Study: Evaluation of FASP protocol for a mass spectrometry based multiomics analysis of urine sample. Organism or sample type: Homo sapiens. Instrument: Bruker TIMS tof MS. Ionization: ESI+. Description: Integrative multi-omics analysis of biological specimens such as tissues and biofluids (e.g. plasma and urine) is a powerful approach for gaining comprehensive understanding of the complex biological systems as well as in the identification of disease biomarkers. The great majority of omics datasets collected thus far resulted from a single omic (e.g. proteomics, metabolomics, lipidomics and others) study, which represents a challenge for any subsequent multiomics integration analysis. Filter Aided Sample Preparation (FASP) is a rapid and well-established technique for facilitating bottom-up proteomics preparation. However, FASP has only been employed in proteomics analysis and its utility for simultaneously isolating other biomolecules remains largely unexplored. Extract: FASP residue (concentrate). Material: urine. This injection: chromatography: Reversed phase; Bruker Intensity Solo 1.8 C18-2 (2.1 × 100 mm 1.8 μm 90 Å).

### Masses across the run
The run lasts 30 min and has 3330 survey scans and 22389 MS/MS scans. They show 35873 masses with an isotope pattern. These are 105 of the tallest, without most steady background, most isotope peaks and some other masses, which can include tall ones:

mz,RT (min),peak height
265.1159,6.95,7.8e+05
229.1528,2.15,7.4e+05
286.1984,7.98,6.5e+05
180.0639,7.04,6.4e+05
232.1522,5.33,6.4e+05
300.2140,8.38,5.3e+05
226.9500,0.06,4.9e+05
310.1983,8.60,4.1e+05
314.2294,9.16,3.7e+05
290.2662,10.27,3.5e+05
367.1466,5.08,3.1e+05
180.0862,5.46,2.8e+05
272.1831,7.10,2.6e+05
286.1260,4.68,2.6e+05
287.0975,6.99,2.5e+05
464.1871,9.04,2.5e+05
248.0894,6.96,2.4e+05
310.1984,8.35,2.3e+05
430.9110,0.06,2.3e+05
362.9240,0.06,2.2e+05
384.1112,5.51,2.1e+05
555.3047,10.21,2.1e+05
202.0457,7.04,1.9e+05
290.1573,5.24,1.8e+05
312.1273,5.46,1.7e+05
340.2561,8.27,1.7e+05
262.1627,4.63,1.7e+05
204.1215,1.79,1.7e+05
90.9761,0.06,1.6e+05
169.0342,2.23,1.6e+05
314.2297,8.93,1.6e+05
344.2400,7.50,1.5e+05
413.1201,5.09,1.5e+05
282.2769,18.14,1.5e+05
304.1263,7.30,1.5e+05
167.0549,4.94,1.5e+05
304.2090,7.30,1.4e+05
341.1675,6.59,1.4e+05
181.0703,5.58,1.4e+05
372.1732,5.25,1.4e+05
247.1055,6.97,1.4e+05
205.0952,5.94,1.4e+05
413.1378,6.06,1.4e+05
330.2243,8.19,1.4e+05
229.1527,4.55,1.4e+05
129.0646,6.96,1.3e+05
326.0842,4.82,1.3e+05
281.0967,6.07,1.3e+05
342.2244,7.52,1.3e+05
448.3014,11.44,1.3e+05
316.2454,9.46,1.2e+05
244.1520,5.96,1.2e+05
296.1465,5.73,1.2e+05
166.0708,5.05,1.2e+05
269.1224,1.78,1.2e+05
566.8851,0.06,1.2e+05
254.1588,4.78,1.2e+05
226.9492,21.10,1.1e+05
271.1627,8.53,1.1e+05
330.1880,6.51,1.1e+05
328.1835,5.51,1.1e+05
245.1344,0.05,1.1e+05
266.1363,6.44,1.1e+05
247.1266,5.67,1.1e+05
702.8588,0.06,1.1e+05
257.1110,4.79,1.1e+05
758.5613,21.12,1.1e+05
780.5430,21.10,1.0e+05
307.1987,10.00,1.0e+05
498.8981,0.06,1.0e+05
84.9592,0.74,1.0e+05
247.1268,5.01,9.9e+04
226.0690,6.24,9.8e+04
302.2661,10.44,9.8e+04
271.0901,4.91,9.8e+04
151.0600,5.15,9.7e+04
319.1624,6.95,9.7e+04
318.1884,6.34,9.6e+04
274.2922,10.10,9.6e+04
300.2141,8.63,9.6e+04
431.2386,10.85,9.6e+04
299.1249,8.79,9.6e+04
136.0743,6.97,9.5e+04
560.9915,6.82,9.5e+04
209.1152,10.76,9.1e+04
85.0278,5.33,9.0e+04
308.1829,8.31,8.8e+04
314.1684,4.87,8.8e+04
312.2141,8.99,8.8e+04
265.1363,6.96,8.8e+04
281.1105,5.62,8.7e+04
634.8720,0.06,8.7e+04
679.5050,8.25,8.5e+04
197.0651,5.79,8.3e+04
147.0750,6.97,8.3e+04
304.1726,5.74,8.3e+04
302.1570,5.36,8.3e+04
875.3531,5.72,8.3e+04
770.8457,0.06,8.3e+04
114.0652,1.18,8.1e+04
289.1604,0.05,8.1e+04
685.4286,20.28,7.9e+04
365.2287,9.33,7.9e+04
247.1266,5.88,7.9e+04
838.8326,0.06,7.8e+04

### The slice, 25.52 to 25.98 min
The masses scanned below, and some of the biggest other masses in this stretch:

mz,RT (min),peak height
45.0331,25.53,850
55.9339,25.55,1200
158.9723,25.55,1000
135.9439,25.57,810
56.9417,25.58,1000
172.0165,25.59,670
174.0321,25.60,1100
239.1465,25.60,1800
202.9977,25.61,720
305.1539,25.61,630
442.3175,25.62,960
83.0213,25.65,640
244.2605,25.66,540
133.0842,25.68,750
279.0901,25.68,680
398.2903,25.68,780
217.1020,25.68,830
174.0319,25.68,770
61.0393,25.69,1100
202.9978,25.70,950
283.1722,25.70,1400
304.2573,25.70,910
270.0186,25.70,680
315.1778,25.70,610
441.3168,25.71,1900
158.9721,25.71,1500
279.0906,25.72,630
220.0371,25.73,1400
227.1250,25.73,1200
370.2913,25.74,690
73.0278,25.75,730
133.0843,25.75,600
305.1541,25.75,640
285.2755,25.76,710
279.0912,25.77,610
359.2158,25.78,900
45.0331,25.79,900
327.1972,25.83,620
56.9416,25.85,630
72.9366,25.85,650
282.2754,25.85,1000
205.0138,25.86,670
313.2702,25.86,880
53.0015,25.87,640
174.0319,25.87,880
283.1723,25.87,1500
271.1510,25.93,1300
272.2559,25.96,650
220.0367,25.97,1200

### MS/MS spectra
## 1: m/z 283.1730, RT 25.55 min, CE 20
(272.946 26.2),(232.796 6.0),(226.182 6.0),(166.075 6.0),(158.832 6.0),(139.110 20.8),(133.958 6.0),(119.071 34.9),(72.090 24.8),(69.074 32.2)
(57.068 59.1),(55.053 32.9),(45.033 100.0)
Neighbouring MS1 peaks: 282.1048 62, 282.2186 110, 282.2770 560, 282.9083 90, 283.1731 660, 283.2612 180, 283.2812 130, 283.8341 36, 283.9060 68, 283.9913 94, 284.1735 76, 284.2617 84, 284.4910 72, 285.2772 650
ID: Ion formula probably C12H27O7+. This scan alone may not settle the call.

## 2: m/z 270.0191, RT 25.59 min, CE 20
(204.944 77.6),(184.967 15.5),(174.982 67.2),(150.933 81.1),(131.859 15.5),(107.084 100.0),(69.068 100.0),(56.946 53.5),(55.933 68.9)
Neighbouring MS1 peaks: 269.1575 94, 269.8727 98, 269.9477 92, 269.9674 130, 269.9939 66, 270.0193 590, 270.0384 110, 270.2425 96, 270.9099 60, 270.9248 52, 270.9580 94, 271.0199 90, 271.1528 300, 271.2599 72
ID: Reads as inorganic or metal-containing ion. The spectrum may be mixed.

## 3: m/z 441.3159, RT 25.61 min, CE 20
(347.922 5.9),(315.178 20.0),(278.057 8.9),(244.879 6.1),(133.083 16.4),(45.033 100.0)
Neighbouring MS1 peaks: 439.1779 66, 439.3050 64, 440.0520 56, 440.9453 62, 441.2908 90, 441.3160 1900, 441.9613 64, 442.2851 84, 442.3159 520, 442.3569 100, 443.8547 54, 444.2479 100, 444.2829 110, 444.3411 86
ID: Small ions: 45.033 C2H5O+. Formula candidates: C25H45O6+, score 0.29.

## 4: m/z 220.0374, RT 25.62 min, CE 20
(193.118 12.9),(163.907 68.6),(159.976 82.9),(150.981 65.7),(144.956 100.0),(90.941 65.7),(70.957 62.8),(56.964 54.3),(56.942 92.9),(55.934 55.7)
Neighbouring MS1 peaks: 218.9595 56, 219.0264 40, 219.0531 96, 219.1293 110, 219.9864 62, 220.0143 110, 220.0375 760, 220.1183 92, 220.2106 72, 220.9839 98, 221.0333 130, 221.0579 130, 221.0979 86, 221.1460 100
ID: Reads as inorganic or metal-containing ion.

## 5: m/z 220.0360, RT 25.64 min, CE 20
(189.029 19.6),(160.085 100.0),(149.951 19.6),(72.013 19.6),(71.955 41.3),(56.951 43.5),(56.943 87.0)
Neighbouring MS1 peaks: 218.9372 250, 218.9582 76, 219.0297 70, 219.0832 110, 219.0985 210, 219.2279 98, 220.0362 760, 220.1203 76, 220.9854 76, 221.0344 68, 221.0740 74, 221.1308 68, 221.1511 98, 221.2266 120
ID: Reads as inorganic or metal-containing ion. This scan alone may not settle the call.

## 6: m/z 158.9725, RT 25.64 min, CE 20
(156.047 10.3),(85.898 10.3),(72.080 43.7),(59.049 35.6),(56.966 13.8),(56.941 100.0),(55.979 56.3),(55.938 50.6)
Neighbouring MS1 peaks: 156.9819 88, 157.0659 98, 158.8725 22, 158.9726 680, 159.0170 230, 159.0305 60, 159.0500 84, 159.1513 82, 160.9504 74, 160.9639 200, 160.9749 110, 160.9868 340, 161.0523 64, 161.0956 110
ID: Reads as inorganic or metal-containing ion. This scan alone may not settle the call.

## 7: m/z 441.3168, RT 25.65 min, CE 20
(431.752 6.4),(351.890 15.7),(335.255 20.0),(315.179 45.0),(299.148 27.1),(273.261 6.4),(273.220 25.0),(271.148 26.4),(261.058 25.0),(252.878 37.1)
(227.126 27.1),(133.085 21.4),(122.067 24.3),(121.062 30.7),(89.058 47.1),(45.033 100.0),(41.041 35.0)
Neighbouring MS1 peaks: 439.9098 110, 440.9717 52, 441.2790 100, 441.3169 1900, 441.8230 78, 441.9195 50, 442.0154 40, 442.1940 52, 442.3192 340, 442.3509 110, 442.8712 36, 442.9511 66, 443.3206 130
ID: Small ions: 133.085 C6H13O3+, 45.033 C2H5O+.

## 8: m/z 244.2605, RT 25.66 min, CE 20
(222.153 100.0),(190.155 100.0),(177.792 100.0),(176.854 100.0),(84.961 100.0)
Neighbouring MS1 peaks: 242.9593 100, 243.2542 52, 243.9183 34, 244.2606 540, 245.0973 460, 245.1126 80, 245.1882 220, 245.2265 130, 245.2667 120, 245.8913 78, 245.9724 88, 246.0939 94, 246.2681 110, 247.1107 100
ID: Ion formula probably C15H34NO+. This scan alone may not settle the call. Much of the strong signal is not assigned to this ion.

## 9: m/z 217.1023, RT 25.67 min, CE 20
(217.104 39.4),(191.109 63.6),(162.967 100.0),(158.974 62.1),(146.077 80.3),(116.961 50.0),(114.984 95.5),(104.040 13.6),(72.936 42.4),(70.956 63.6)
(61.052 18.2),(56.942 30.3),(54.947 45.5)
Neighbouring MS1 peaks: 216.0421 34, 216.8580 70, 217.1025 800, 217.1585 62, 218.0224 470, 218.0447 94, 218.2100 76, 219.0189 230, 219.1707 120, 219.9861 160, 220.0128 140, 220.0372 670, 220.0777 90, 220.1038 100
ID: Reads as inorganic or metal-containing ion. This scan alone may not settle the call.

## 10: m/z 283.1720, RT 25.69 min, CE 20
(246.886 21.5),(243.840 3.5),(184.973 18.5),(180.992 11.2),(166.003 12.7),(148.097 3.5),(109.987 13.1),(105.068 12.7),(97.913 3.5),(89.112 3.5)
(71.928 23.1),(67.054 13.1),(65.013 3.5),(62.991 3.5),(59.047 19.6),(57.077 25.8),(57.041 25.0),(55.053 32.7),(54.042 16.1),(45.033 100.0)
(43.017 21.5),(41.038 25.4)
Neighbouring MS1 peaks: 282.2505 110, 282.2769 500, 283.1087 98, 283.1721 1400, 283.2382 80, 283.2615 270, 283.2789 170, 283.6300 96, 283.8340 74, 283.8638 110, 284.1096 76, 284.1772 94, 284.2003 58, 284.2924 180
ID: Ion formula probably C12H27O7+. This scan alone may not settle the call.

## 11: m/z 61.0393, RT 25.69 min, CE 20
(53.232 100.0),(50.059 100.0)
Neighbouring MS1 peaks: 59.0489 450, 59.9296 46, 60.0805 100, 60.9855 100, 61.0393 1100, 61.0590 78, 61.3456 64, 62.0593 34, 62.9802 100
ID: Composition CH5N2O+; not identified further. This scan alone may not settle the call. Much of the strong signal is not assigned to this ion.

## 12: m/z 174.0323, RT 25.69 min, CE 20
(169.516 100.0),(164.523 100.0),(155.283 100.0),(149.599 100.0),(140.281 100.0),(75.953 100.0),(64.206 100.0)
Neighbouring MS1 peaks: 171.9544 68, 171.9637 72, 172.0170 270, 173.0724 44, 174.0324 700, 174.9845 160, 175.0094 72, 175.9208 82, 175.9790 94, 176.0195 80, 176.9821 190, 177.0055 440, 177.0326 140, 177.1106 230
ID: Reads as inorganic or metal-containing ion. This scan alone may not settle the call.

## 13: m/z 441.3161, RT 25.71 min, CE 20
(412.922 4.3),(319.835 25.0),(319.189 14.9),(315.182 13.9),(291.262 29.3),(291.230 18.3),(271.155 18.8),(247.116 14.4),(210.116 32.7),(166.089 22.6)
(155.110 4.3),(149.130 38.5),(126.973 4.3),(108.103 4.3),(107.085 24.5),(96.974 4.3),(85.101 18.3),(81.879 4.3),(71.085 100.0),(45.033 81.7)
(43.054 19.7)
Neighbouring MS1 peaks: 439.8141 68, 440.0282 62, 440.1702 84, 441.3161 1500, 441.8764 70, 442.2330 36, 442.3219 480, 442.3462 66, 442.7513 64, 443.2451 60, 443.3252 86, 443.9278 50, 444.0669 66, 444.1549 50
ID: Small ions: 107.085 C8H11+, 71.085 C5H11+, 45.033 C2H5O+, 43.054 C3H7+.

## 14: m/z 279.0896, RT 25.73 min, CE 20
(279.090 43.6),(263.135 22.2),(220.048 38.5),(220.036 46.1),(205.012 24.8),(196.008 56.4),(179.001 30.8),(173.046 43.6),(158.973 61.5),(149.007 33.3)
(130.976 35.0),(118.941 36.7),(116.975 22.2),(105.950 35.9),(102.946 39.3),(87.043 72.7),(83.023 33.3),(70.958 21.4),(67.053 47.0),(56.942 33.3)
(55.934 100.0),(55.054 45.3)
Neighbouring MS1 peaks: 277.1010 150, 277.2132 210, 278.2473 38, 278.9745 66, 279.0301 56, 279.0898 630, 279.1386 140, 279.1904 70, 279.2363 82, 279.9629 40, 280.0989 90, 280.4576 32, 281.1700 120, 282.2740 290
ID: Small ions: 87.043 C4H7O2+, 55.054 C4H7+.

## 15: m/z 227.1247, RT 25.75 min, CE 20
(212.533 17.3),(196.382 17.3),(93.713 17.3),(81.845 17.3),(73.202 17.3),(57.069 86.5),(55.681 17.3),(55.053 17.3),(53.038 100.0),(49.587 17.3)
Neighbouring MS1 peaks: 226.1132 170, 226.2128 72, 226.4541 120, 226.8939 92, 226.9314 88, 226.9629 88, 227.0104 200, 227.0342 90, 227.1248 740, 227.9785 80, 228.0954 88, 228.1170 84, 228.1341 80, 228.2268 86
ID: Ion formula probably C12H19O4+. This scan alone may not settle the call. The spectrum may be mixed.
Structure candidates for C12H18O4 [M+H]+, most likely first: Dibutyl squarate, CCCCOc1c(OCCCC)c(=O)c1=O 13%; something else 87%
Peaks: m/z 57.069 C4H9+; m/z 55.053 C4H7+; m/z 53.038 C4H5+

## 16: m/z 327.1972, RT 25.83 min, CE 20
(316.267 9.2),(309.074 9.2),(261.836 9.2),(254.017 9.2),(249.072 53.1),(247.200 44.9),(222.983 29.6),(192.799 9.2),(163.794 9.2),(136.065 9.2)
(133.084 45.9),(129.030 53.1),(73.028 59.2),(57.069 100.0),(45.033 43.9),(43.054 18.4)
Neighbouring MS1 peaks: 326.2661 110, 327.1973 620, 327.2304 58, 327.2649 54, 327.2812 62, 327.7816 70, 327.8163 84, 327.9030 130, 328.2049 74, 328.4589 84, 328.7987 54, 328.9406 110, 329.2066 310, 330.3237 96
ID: [M+H]+ of C14H30O8; best candidate, uncertain: heptaethylene glycol, OCCOCCOCCOCCOCCOCCOCCO. This scan alone may not settle the call.
Structure candidates for C14H30O8 [M+H]+, most likely first: heptaethylene glycol, OCCOCCOCCOCCOCCOCCOCCO 58%; something else 42%
Peaks: m/z 133.084 C6H13O3+; m/z 73.028 C3H5O2+; m/z 57.069 C4H9+; m/z 45.033 C2H5O+; m/z 43.054 C3H7+

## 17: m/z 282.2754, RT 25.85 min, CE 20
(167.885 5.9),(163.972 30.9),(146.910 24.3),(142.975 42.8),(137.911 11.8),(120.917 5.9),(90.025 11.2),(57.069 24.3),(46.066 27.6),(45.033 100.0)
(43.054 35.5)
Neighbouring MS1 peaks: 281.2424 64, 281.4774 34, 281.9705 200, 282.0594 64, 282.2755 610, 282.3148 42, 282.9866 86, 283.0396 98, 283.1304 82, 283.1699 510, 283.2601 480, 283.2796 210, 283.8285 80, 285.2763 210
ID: Ion formula probably C18H36NO+. This scan alone may not settle the call.
Peaks: m/z 57.069 C4H9+; m/z 46.066 C2H8N+; m/z 45.033 C2H5O+; m/z 43.054 C3H7+

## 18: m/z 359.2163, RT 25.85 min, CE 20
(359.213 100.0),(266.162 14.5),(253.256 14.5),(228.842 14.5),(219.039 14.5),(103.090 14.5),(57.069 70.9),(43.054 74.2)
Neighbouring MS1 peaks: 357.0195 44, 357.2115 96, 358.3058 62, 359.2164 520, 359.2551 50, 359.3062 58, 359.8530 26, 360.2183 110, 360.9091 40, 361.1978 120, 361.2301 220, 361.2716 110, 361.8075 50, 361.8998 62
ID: Small ions: 57.069 C4H9+, 43.054 C3H7+. Formula candidates: C20H32NaO4+, score 0.22.

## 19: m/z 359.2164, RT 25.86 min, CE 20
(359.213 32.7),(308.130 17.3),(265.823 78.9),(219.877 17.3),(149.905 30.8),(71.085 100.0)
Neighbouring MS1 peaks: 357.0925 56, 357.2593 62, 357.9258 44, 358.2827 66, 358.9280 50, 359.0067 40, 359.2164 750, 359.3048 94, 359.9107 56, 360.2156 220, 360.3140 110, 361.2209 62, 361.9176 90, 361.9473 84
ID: Ion formula probably C20H32NaO4+. Much of the strong signal is not assigned to this ion.

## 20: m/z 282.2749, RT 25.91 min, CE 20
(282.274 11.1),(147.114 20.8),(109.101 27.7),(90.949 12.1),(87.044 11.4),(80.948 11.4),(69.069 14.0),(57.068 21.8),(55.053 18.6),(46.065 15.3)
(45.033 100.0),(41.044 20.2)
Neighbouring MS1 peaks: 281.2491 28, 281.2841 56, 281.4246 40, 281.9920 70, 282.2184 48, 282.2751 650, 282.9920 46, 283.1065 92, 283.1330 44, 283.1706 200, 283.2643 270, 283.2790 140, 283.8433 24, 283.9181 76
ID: Small ions: 69.069 C5H9+, 45.033 C2H5O+.

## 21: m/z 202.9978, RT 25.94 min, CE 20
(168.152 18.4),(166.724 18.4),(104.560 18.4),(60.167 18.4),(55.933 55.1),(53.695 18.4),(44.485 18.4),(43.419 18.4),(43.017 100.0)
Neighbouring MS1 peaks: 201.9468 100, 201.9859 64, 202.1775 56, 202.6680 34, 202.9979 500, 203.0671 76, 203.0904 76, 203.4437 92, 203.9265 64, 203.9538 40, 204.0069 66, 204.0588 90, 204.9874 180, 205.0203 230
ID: Reads as inorganic or metal-containing ion. This scan alone may not settle the call.

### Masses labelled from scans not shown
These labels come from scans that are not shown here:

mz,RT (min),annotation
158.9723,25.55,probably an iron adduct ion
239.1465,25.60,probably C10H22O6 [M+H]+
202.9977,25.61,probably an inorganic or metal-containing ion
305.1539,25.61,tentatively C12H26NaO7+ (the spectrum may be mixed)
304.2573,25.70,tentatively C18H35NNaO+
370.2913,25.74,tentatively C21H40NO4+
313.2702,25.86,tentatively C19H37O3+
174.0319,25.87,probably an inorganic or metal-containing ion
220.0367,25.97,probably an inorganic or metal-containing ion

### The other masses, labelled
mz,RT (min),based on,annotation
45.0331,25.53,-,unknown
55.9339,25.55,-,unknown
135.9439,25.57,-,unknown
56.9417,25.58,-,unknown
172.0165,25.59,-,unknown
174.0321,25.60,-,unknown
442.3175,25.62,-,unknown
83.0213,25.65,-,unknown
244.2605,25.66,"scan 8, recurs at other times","tentatively C15H34NO+ (the spectrum may be mixed) (perhaps background, or a peak's tail)"
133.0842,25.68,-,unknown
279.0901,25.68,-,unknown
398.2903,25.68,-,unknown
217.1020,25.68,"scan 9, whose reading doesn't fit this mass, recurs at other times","unknown (perhaps background, or a peak's tail)"
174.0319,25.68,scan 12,probably an inorganic or metal-containing ion
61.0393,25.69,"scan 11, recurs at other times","probably CH5N2O+ (the spectrum may be mixed) (perhaps background, or a peak's tail)"
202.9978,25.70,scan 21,probably an inorganic or metal-containing ion
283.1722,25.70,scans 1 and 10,tentatively C12H27O7+
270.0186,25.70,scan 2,probably an inorganic or metal-containing ion
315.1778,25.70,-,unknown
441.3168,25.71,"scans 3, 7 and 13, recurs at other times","unknown (perhaps background, or a peak's tail)"
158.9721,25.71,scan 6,probably an inorganic or metal-containing ion
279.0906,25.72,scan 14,unknown
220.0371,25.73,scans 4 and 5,probably an inorganic or metal-containing ion
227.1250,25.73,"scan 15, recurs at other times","tentatively C12H19O4+ (the spectrum may be mixed) (perhaps background, or a peak's tail)"
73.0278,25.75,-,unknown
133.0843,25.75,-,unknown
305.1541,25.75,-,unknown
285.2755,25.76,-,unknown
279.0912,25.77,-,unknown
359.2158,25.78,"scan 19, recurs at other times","tentatively C20H32NaO4+ (the spectrum may be mixed) (perhaps background, or a peak's tail)"
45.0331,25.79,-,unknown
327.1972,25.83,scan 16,"tentatively heptaethylene glycol, C14H30O8 [M+H]+, usually a lab contaminant"
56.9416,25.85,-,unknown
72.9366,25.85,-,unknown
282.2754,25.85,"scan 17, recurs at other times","tentatively C18H36NO+ (perhaps background, or a peak's tail)"
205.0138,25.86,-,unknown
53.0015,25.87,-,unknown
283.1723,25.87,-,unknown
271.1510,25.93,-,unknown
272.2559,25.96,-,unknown